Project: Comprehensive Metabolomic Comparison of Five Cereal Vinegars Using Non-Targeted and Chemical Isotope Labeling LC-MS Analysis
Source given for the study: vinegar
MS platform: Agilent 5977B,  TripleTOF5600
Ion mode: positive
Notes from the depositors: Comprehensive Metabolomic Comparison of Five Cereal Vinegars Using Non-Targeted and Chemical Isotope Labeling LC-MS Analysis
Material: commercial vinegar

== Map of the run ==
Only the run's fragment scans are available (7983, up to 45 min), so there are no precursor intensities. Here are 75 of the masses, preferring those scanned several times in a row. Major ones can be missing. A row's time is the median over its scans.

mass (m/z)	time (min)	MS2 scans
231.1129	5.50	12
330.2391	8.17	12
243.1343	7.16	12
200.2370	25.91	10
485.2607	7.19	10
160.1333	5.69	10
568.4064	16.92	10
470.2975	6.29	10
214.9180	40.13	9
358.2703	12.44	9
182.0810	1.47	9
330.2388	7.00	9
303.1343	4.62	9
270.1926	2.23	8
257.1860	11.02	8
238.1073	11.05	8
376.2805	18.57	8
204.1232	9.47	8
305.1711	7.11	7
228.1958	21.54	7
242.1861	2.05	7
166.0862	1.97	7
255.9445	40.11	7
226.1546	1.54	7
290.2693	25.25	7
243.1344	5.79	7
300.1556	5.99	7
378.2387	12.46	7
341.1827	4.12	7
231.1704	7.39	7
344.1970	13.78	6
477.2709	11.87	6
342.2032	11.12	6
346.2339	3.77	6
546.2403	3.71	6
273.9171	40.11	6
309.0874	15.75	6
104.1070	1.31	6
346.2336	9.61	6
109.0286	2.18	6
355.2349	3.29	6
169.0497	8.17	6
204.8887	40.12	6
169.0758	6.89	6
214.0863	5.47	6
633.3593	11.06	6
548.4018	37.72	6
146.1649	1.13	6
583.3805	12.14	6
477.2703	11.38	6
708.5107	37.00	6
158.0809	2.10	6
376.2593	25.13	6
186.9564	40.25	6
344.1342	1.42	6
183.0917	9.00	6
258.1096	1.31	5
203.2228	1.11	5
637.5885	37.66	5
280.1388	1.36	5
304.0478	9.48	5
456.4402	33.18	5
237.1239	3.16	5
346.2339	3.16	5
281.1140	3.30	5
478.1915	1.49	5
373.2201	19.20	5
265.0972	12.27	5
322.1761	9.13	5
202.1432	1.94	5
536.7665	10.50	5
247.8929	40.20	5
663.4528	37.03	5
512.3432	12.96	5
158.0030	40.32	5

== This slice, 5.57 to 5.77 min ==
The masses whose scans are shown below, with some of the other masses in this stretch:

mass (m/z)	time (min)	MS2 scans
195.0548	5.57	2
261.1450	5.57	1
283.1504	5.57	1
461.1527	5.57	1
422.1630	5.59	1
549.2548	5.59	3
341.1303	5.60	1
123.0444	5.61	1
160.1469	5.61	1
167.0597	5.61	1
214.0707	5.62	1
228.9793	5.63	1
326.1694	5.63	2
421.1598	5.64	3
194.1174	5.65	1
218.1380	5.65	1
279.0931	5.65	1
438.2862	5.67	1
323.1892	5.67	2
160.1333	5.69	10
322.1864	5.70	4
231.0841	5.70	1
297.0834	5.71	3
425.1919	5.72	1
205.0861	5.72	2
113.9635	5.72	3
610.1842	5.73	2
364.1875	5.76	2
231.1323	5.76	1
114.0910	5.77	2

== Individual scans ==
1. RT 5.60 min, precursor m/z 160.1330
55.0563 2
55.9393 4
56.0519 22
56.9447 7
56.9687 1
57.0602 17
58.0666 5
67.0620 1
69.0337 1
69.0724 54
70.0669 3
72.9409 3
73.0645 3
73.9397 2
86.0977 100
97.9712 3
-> Composition C8H18NO2+; not identified further. Class: Carboxylic acids and derivatives.
Fragment ions:
- 86.0977 = C5H12N+ (C3H6O2 lost)

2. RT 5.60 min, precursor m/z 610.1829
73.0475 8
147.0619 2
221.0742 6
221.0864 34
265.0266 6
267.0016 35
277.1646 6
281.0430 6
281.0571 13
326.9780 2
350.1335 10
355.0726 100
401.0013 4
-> Likely siloxane background ion.

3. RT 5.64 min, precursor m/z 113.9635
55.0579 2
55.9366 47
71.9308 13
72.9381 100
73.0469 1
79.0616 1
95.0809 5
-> Likely inorganic or metal-containing ion.

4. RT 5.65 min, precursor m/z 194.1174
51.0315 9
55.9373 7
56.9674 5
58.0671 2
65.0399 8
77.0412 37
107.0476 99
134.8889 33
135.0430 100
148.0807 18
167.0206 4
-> Best ion formula, uncertain: C11H16NO2+. The call may need more than this one scan. Some main peaks are unassigned, so the spectrum may be mixed.

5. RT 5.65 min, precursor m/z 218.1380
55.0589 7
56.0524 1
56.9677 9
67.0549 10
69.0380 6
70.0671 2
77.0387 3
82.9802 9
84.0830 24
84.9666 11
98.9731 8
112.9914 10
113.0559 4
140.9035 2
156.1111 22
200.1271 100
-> Composition C10H20NO4+; not identified further.
Fragment ions:
- 67.0549 = C5H7+
- 200.1271 = C10H18NO3+ (H2O lost)

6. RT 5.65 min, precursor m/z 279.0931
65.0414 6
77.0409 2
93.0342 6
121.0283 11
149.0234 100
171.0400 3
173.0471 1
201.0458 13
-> Composition C18H16OP+; not identified further. Some main peaks are unassigned, so the spectrum may be mixed.

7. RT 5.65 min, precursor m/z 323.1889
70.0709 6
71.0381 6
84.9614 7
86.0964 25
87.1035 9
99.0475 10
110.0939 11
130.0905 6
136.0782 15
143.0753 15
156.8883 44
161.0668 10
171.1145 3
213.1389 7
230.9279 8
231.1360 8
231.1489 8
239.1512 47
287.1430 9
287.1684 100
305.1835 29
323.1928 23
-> Best ion formula, uncertain: C14H28NO7+. The selected precursor is its M+1 isotope peak.

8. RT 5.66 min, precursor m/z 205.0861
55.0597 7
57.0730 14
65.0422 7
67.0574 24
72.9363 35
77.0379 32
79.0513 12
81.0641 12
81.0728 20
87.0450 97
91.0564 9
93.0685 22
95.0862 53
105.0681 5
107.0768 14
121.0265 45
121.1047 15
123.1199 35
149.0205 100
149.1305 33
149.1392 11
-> Composition C12H13O3+; not identified further. A better scan would help confirm this. Some main peaks are unassigned, so the spectrum may be mixed.

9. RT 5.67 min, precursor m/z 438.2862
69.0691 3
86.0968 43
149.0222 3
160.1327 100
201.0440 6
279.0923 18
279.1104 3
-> Small ions: 86.0968 C5H12N+.

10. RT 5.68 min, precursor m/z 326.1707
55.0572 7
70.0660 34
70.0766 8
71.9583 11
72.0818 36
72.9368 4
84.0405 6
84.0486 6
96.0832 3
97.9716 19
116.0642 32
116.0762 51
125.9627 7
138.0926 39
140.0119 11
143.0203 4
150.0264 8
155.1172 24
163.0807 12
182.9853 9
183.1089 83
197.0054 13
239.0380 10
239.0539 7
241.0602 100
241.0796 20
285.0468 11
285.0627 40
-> Composition C15H24N3O5+; not identified further. A better scan would help confirm this.

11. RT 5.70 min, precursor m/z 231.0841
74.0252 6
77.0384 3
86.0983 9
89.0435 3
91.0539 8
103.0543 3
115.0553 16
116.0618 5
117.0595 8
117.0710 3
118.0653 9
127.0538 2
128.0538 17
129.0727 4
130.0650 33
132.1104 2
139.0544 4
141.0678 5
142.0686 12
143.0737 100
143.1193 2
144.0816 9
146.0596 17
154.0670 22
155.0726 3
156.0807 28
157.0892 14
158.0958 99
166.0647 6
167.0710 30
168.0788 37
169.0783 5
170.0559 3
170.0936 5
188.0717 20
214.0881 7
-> Small ions: 156.0807 C11H10N+, 115.0553 C9H7+, 91.0539 C7H7+.

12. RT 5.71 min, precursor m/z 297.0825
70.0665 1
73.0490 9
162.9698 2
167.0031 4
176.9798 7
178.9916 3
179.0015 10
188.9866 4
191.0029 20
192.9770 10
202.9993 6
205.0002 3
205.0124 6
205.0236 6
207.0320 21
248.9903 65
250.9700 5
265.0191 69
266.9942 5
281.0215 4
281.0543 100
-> Likely siloxane background ion.

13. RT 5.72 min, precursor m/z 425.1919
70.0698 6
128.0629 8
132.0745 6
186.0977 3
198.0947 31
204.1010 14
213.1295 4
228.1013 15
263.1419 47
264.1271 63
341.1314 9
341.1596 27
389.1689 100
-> Ion C20H29N2O8+, likely [M+H]+ of C20H28N2O8; structure open. Class: Carboxylic acids and derivatives. A better scan would help confirm this.
Fragment ions:
- 204.1010 = C12H14NO2+
- 228.1013 = C14H14NO2+
- 263.1419 = C19H19O+
- 264.1271 = C17H16N2O+•
- 341.1596 = C17H25O7+ (C3H4N2O lost)
- 389.1689 = C20H25N2O6+ (2 H2O lost)
Ranked candidates for C20H28N2O8 [M+H]+:
- O=C(CNC(Cc1ccccc1)C(=O)N1CCCC1C(=O)O)C(O)C(O)C(O)CO (in silico) 12%
- O=C(O)C1CCCN1C(=O)C(Cc1ccccc1)NCC1(O)OC(CO)C(O)C1O (in silico) 5%
- something else 83%

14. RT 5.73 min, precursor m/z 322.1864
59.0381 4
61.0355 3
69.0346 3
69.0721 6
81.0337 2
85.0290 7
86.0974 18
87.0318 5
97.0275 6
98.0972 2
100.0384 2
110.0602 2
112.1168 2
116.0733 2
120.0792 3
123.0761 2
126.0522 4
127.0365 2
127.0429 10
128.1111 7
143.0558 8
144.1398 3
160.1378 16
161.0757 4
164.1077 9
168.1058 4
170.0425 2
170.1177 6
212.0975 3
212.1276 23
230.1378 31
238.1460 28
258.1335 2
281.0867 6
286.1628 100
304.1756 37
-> Ion C14H28NO7+, likely [M+H]+ of C14H27NO7; structure open. Class: Carboxylic acids and derivatives.
Fragment ions:
- 85.0290 = C4H5O2+
- 86.0974 = C5H12N+
- 97.0275 = C5H5O2+
- 127.0429 = C9H5N+•
- 164.1077 = C10H14NO+
- 170.1177 = C9H16NO2+
- 212.1276 = C11H18NO3+
- 230.1378 = C11H20NO4+ (C3H8O3 lost)
- 238.1460 = C13H20NO3+
- 304.1756 = C14H26NO6+ (H2O lost)
Ranked candidates for C14H27NO7 [M+H]+:
- CCOC(=O)C(CC(C)C)NCC(=O)C(O)C(O)C(O)CO (in silico) 10%
- something else 90%

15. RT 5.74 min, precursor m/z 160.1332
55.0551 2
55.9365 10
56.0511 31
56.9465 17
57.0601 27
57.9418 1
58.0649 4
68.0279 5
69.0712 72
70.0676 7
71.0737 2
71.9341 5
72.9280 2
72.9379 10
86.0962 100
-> Composition C8H18NO2+; not identified further. Class: Carboxylic acids and derivatives.
Fragment ions:
- 69.0712 = C5H9+ (C3H9NO2 lost)
- 86.0962 = C5H12N+ (C3H6O2 lost)

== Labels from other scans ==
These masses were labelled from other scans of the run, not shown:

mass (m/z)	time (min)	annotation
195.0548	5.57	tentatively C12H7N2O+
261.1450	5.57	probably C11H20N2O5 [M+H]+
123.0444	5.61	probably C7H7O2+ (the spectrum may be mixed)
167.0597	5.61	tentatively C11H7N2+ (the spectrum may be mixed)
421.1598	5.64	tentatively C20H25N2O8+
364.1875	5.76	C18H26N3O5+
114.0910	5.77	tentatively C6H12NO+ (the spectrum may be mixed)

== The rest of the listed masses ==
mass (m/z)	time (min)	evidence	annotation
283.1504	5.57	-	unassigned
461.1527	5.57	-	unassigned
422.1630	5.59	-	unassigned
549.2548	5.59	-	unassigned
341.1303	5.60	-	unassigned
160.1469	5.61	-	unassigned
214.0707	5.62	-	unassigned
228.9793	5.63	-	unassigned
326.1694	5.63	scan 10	probably C15H24N3O5+
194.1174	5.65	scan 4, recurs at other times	tentatively C11H16NO2+ (the spectrum may be mixed) (perhaps background, or a peak's tail)
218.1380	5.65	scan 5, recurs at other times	C10H20NO4+ (perhaps background, or a peak's tail)
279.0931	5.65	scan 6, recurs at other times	probably C18H16OP+ (the spectrum may be mixed) (perhaps background, or a peak's tail)
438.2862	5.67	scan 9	unassigned
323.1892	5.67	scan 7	perhaps an isotope peak of C14H28NO7+
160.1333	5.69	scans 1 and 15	C8H18NO2+
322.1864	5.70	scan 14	probably C14H27NO7 [M+H]+
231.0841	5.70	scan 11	unassigned
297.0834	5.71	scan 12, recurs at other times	probably a siloxane background ion (perhaps background, or a peak's tail)
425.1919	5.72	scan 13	probably C20H28N2O8 [M+H]+
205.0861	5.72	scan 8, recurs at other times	probably C12H13O3+ (the spectrum may be mixed) (perhaps background, or a peak's tail)
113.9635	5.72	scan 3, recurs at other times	probably an inorganic or metal-containing ion (perhaps background, or a peak's tail)
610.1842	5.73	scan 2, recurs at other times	probably a siloxane background ion (perhaps background, or a peak's tail)
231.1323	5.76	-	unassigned